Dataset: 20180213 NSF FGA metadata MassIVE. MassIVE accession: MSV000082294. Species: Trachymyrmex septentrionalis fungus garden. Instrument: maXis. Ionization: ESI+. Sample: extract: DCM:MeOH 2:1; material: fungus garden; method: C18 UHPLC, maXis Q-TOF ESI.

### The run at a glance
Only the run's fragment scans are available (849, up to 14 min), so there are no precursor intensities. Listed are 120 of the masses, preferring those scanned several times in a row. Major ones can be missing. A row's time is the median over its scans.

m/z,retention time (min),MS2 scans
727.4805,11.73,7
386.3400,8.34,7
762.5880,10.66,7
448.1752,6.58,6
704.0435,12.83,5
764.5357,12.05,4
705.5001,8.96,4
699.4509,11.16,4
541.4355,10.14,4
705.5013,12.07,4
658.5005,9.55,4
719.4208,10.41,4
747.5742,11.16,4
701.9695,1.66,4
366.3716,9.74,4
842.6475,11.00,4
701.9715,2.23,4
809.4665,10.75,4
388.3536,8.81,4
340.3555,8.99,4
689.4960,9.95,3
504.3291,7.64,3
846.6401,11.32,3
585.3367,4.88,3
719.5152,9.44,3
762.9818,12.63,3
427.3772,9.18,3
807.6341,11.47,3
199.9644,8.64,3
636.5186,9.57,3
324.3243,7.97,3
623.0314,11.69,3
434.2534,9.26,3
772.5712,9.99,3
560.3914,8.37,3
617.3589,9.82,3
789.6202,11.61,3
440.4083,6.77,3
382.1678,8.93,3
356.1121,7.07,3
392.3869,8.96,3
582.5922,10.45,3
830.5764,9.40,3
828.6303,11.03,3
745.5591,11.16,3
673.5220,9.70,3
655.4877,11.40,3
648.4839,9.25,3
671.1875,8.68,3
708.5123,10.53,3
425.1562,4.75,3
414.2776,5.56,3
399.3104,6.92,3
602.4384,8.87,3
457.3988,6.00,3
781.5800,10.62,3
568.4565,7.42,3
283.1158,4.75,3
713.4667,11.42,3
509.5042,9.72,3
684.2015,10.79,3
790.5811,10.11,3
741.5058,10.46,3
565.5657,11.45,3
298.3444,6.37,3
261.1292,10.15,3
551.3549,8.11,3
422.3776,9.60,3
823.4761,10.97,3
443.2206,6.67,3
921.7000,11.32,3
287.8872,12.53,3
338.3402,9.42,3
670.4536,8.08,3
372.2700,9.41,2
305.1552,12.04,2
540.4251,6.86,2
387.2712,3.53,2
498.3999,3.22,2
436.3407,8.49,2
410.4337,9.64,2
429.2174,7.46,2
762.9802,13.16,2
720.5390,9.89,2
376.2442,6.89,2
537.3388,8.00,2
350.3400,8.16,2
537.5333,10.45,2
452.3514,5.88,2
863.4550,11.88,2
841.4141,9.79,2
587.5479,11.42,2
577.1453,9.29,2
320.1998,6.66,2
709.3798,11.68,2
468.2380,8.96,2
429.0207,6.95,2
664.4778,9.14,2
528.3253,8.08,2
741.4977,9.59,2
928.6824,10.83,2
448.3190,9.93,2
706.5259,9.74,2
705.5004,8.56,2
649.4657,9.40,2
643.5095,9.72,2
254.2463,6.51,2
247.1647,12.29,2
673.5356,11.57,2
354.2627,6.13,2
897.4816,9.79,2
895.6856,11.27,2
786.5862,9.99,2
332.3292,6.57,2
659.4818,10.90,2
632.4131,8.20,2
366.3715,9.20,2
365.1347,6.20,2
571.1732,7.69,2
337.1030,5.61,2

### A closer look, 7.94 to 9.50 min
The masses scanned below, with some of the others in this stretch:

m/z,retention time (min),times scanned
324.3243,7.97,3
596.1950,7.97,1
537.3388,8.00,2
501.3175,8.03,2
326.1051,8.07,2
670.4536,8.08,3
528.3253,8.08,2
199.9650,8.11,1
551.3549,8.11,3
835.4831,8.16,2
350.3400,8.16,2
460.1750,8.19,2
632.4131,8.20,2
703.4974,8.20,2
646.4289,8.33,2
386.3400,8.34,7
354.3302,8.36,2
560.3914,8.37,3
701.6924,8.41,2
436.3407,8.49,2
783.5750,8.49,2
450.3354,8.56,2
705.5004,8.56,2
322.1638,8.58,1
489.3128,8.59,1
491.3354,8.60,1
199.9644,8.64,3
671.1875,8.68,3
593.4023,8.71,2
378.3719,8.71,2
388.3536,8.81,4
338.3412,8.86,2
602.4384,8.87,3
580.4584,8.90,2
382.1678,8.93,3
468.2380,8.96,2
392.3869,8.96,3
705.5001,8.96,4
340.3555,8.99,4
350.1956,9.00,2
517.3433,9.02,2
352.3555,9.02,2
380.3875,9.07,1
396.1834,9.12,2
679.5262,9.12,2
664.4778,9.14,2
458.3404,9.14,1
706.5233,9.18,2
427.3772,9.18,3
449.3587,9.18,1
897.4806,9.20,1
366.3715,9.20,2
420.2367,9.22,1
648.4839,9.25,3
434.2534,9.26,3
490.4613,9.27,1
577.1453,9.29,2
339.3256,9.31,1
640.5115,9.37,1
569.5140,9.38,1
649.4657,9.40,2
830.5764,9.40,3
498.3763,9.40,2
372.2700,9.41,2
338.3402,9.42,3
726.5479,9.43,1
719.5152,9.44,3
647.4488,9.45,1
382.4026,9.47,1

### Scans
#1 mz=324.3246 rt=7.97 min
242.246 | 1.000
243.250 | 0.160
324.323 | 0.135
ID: Likely formula C21H41NO ([M+H]+, ion C21H42NO+). Confidence 0.99.
Assigned peaks:
- 324.323 precursor
- 242.246 C15H32NO+
Ranked candidates for C21H41NO [M+H]+:
- CCCCCCCCCCCCCCC(=O)NC1CCCCC1 (in silico), p=0.23
- not listed, p=0.77

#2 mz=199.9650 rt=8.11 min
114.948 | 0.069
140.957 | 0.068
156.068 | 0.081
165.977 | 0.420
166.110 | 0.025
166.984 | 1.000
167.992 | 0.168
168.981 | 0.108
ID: Likely formula C7H5NS3 ([M+H]+, ion C7H6NS3+). Confidence 0.99.
Assigned peaks:
- 167.992 C7H6NS2+
- 165.977 C7H4NS2+
Ranked candidates for C7H5NS3 [M+H]+:
- 2-(disulfanyl)-1,3-benzothiazole, SSc1nc2ccccc2s1, p=0.21
- not listed, p=0.79

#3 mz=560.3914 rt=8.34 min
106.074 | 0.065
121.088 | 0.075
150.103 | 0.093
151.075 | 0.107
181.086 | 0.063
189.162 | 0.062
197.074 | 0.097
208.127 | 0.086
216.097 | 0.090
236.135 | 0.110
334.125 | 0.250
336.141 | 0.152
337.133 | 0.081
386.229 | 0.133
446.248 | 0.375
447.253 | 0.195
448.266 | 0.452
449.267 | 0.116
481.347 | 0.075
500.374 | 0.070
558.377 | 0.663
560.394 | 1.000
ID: Likely formula C31H55NO6 ([M+Na]+, ion C31H55NNaO6+). This scan alone may not settle the call. Confidence 0.78.
Assigned peaks:
- 560.394 precursor
- 481.347 C26H50NaO6+
- 448.266 C23H39NNaO6+
- 446.248 C23H37NNaO6+
- 386.229 C21H33NNaO4+
- 336.141 C15H23NNaO6+
- 334.125 C15H21NNaO6+
- 181.086 C10H13O3+
- 151.075 C9H11O2+

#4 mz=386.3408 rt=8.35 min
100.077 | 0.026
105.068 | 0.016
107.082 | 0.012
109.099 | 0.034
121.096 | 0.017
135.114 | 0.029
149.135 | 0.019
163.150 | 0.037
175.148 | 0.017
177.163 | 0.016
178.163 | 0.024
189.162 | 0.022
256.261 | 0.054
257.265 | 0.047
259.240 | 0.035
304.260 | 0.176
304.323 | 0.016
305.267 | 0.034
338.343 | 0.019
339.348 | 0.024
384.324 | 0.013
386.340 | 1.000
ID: Best ion formula, uncertain: C26H44NO+.

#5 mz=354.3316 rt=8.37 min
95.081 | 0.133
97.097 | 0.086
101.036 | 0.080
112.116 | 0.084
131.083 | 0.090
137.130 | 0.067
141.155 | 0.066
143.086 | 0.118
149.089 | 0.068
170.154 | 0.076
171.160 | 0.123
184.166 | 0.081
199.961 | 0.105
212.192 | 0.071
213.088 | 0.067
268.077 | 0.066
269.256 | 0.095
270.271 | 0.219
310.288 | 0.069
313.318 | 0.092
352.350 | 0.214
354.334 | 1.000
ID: Low-mass fragments fit 143.086 C11H11+.

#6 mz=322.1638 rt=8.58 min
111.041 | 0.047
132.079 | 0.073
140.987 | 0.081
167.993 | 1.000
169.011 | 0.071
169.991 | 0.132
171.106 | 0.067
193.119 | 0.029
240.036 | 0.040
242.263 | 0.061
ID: Best ion formula, uncertain: C18H28NS2+. Confidence 0.52.
Assigned peaks:
- 167.993 C7H6NS2+
Ranked candidates for C18H27NS2 [M+H]+:
- 2-undecylsulfanyl-1,3-benzothiazole, CCCCCCCCCCCSc1nc2ccccc2s1, p=0.14
- not listed, p=0.86

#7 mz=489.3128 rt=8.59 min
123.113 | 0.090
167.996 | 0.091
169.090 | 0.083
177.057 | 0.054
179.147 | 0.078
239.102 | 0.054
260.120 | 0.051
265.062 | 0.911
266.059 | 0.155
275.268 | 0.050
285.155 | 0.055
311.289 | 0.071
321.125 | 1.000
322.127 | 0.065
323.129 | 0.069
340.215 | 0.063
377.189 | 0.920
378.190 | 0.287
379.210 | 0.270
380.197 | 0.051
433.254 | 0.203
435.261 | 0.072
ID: Likely formula C29H45O4P ([M+H]+, ion C29H46O4P+). Confidence 0.91.
Assigned peaks:
- 435.261 C25H40O4P+
- 377.189 C21H30O4P+
- 321.125 C17H22O4P+

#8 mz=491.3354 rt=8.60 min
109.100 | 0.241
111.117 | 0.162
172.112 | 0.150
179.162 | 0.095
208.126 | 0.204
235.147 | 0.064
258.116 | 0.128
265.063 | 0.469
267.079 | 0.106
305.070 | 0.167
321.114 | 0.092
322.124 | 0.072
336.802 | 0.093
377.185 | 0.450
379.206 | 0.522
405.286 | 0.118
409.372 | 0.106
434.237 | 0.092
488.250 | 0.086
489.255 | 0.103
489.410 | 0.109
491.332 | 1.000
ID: Low-mass fragments fit 172.112 C12H14N+, 111.117 C8H15+.

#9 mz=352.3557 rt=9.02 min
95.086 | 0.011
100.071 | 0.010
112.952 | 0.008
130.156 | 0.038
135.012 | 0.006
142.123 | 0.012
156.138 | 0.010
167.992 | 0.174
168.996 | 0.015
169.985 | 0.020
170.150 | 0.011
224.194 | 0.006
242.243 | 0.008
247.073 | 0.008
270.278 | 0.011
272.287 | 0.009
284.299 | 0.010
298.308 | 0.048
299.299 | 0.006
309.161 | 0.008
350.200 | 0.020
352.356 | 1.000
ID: Low-mass fragments fit 142.123 C8H16NO+, 95.086 C7H11+.

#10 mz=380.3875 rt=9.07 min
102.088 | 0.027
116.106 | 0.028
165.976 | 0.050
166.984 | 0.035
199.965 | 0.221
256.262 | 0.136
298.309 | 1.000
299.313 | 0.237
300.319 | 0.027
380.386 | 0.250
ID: Likely formula C25H49NO ([M+H]+, ion C25H50NO+). Confidence 0.72.
Assigned peaks:
- 380.386 precursor
- 298.309 C19H40NO+
- 256.262 C16H34NO+

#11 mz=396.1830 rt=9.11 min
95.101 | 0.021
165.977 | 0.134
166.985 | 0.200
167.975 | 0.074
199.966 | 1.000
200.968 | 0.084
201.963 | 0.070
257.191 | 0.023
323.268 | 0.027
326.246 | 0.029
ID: Best ion formula, uncertain: C21H34NS3+. This scan alone may not settle the call. Much of the strong signal is not assigned to this ion.

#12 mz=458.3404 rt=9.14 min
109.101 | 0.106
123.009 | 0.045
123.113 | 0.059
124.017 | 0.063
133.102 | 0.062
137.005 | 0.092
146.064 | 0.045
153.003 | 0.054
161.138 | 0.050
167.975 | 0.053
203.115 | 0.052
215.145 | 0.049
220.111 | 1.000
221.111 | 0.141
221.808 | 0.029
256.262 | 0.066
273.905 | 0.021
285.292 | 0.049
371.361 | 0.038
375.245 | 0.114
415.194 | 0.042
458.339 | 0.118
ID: Low-mass fragments fit 133.102 C10H13+, 109.101 C8H13+.

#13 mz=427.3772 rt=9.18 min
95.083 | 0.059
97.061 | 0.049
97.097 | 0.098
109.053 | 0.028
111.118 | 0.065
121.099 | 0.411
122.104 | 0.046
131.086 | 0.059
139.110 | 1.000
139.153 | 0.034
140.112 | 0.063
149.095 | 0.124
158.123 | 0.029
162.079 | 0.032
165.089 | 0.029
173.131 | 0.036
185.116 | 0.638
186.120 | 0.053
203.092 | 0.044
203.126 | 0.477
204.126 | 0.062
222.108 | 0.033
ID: Best ion formula, uncertain: C26H51O4+. This scan alone may not settle the call. Much of the strong signal is not assigned to this ion.

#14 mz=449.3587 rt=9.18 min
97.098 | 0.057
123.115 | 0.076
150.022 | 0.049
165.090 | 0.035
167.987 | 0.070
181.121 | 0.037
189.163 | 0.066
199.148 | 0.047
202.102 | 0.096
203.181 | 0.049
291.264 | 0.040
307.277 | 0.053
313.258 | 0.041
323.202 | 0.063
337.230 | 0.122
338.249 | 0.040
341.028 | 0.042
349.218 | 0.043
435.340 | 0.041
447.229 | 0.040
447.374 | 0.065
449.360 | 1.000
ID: Best ion formula, uncertain: C26H50NaO4+. This ion alone may not settle the call.

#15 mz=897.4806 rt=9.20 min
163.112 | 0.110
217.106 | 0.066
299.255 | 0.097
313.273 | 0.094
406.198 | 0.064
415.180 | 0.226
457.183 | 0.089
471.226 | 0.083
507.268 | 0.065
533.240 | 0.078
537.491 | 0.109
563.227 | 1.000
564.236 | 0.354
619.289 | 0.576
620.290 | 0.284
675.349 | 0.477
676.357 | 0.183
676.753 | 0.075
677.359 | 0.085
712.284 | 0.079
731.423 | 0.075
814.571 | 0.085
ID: Best ion formula, uncertain: C53H69O12+. Confidence 0.57.
Assigned peaks:
- 731.423 C48H59O6+
- 675.349 C40H51O9+
- 619.289 C36H43O9+
- 563.227 C32H35O9+
- 533.240 C28H37O10+
- 415.180 C16H31O12+
- 313.273 C19H37O3+
- 299.255 C18H35O3+
- 217.106 C10H17O5+
- 163.112 C11H15O+
Ranked candidates for C53H68O12 [M+H]+:
- CC(C)(C)c1cc(CCC(=O)OCC(COC(=O)CCc2ccc(O)cc2)(COC(=O)CCc2ccc(O)cc2)COC(=O)CCc2cc(C(C)(C)C)c(O)c(C(C)(C)C)c2)ccc1O (in silico), p=0.14
- not listed, p=0.86

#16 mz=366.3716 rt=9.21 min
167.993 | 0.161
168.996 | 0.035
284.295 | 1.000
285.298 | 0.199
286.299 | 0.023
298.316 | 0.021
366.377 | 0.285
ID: Best ion formula, uncertain: C24H48NO+. This scan alone may not settle the call. Confidence 0.78.
Assigned peaks:
- 284.295 C18H38NO+

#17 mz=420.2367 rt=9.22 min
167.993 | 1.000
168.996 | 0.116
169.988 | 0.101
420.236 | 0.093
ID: Best ion formula, uncertain: C24H38NOS2+. Confidence 0.71.
Assigned peaks:
- 420.236 precursor
- 167.993 C7H6NS2+
Ranked candidates for C24H37NOS2 [M+H]+:
- CCCCCCCCCCCCCCCCC(=O)Sc1nc2ccccc2s1 (in silico), p=0.20
- not listed, p=0.80

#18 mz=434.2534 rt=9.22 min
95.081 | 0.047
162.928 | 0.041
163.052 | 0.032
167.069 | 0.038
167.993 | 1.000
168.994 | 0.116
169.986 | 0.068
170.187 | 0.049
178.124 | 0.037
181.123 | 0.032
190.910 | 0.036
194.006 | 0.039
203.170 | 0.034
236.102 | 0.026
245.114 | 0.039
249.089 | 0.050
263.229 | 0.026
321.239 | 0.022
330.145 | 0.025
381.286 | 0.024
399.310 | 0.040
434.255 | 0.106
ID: Best ion formula, uncertain: C25H40NOS2+. Confidence 0.57.
Assigned peaks:
- 434.255 precursor
- 167.993 C7H6NS2+
Ranked candidates for C25H39NOS2 [M+H]+:
- CCCCCCCCCCCCCCCCCC(=O)Sc1nc2ccccc2s1 (in silico), p=0.11
- not listed, p=0.89

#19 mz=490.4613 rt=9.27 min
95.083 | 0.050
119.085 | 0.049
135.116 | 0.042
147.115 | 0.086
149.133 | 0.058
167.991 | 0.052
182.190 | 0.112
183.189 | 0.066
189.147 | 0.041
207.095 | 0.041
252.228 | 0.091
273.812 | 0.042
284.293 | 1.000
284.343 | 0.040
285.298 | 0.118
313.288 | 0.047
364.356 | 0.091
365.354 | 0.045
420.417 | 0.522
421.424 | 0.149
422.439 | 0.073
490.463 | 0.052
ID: Ranked ion formulas (unconfirmed): C32H60NO2+ 0.81. Under C32H60NO2+: peaks explained: 420.417 C28H54NO+, 364.356 C24H46NO+, 284.293 C18H38NO+, 182.190 C12H24N+, 149.133 C11H17+, 147.115 C11H15+, 135.116 C10H15+, 119.085 C9H11+.

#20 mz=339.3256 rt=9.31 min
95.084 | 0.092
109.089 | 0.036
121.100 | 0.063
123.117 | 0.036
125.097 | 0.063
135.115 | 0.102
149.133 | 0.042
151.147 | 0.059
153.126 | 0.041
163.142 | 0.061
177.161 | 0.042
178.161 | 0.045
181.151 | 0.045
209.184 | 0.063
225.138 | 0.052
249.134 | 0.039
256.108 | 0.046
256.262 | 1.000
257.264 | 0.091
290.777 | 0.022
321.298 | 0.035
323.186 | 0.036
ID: Best ion formula, uncertain: C22H43O2+. Much of the strong signal is not assigned to this ion.

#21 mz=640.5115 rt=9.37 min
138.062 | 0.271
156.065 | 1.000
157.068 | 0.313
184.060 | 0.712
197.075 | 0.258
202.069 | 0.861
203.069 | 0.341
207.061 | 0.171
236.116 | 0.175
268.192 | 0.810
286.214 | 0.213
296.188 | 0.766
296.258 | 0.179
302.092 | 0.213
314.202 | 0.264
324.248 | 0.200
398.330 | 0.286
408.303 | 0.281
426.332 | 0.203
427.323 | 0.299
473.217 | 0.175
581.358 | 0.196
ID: Best ion formula, uncertain: C37H70NO7+. Confidence 0.75.
Assigned peaks:
- 296.258 C18H34NO2+
- 286.214 C19H28NO+
- 268.192 C15H26NO3+
- 203.069 C12H11O3+
- 202.069 C8H12NO5+
- 184.060 C8H10NO4+
- 156.065 C7H10NO3+

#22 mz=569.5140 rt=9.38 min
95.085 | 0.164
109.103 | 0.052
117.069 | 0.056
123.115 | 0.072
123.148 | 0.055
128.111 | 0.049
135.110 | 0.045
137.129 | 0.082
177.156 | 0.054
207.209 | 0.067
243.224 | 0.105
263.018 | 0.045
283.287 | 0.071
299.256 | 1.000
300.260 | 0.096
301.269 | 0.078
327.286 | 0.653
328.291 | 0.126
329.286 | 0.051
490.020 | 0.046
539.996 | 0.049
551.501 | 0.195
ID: Likely formula C35H68O5 ([M+H]+, ion C35H69O5+). Confidence 0.77.
Assigned peaks:
- 551.501 C35H67O4+
- 299.256 C18H35O3+
- 207.209 C15H27+
- 117.069 C9H9+
- 95.085 C7H11+

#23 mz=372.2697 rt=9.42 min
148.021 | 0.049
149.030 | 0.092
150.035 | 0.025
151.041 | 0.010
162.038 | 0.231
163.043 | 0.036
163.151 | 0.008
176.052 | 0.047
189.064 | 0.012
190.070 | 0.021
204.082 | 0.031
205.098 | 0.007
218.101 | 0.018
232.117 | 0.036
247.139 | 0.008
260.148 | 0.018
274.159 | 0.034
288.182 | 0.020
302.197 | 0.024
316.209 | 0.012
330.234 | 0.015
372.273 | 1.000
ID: Likely 2-[(Z)-heptadec-8-enyl]-1,3-benzothiazole, CCCCCCCCC=CCCCCCCCc1nc2ccccc2s1 or a close isomer (C24H37NS, [M+H]+). This scan alone may not settle the call. Confidence 0.71.
Assigned peaks:
- 372.273 precursor
- 316.209 C20H30NS+
- 260.148 C16H22NS+
- 176.052 C10H10NS+
- 162.038 C9H8NS+
- 148.021 C8H6NS+

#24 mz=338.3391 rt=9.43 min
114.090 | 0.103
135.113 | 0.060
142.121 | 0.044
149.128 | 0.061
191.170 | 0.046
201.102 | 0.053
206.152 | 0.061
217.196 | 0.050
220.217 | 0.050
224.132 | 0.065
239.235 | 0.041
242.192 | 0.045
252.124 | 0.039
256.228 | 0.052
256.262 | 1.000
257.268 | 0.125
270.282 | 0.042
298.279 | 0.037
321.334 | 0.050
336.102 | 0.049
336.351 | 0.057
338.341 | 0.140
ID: [M+H]+ of C22H43NO; a weak lead is N-cyclohexylhexadecanamide, CCCCCCCCCCCCCCCC(=O)NC1CCCCC1 or something close to it. This scan alone may not settle the call. Confidence 0.66.
Assigned peaks:
- 338.341 precursor
- 256.262 C16H34NO+
- 239.235 C16H31O+
- 114.090 C6H12NO+

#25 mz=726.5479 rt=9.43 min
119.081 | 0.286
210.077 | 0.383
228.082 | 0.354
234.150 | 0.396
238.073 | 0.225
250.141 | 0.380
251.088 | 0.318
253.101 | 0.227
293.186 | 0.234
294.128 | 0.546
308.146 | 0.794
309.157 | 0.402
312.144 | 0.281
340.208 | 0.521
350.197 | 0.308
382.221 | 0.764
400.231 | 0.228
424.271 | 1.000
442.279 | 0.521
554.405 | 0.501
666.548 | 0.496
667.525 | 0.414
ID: Best ion formula, uncertain: C41H76NO9+. This scan alone may not settle the call. Confidence 0.71.
Assigned peaks:
- 554.405 C31H56NO7+
- 442.279 C23H40NO7+
- 424.271 C23H38NO6+
- 400.231 C20H34NO7+
- 382.221 C20H32NO6+
- 350.197 C19H28NO5+
- 312.144 C15H22NO6+
- 253.101 C20H13+
- 234.150 C14H20NO2+
- 228.082 C17H10N+
- 210.077 C10H12NO4+

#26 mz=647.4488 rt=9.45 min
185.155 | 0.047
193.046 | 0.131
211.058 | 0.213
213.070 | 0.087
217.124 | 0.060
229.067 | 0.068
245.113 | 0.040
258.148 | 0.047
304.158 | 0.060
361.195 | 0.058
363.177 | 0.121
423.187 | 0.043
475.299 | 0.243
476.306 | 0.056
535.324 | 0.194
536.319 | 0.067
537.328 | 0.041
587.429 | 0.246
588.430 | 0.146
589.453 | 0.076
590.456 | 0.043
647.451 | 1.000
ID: Likely formula C36H64O8 ([M+Na]+, ion C36H64NaO8+). This scan alone may not settle the call. Confidence 0.80.
Assigned peaks:
- 647.451 precursor
- 535.324 C28H48NaO8+
- 475.299 C26H44NaO6+
- 363.177 C18H28NaO6+
- 361.195 C19H30NaO5+
- 245.113 C13H18NaO3+
- 229.067 C8H14NaO6+
- 213.070 C17H9+
- 193.046 C8H10NaO4+

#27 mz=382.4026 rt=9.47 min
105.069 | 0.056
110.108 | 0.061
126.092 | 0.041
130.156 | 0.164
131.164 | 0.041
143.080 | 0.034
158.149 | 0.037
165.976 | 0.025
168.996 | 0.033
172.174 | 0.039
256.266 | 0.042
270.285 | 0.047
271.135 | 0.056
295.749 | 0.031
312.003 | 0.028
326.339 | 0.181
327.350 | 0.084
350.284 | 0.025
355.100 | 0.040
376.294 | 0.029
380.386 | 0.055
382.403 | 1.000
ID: Best ion formula, uncertain: C25H52NO+.

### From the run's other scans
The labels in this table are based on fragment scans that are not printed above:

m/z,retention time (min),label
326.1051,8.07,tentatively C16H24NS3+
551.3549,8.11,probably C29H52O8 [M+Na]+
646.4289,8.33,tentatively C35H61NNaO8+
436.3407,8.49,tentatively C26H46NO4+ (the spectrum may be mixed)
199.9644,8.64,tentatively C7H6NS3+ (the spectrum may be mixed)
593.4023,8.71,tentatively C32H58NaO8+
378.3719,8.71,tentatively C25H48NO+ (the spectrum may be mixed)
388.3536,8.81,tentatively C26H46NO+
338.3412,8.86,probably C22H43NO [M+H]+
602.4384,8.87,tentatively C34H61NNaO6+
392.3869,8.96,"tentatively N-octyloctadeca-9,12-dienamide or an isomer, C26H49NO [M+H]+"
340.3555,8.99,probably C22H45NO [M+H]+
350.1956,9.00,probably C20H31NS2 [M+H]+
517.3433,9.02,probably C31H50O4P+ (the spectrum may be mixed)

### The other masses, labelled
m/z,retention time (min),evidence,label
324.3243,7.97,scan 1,probably C21H41NO [M+H]+
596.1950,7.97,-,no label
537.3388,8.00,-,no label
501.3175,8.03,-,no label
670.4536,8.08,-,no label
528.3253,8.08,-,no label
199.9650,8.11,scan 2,probably C7H5NS3 [M+H]+
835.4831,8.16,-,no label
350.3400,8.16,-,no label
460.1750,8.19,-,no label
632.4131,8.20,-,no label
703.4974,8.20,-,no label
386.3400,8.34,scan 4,tentatively C26H44NO+
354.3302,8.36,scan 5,no label
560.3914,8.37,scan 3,probably C31H55NO6 [M+Na]+
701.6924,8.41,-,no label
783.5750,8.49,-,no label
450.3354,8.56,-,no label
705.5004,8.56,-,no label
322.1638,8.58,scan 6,tentatively C18H28NS2+
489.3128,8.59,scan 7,probably C29H45O4P [M+H]+
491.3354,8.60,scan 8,no label
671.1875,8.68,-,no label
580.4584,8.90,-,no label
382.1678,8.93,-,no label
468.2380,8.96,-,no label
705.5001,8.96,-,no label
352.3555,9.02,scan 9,no label
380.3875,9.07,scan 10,probably C25H49NO [M+H]+
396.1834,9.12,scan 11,tentatively C21H34NS3+ (the spectrum may be mixed)
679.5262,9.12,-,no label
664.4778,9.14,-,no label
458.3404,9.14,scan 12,no label
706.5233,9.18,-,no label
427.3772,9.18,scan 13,tentatively C26H51O4+ (the spectrum may be mixed)
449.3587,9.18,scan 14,tentatively C26H50NaO4+
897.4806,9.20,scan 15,tentatively C53H69O12+
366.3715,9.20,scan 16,tentatively C24H48NO+
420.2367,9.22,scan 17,tentatively C24H38NOS2+
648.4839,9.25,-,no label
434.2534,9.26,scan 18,tentatively C25H40NOS2+
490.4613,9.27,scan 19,no label
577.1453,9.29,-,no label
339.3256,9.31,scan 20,tentatively C22H43O2+ (the spectrum may be mixed)
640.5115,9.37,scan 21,tentatively C37H70NO7+
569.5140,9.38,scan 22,probably C35H68O5 [M+H]+
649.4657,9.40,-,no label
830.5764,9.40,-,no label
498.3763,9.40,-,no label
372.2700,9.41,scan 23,"likely 2-[(Z)-heptadec-8-enyl]-1,3-benzothiazole or an isomer, C24H37NS [M+H]+, usually a lab contaminant"
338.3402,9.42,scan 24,"tentatively N-cyclohexylhexadecanamide or an isomer, C22H43NO [M+H]+, usually a lab contaminant"
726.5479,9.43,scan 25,tentatively C41H76NO9+
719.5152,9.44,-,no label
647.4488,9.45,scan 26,probably C36H64O8 [M+Na]+
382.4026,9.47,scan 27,tentatively C25H52NO+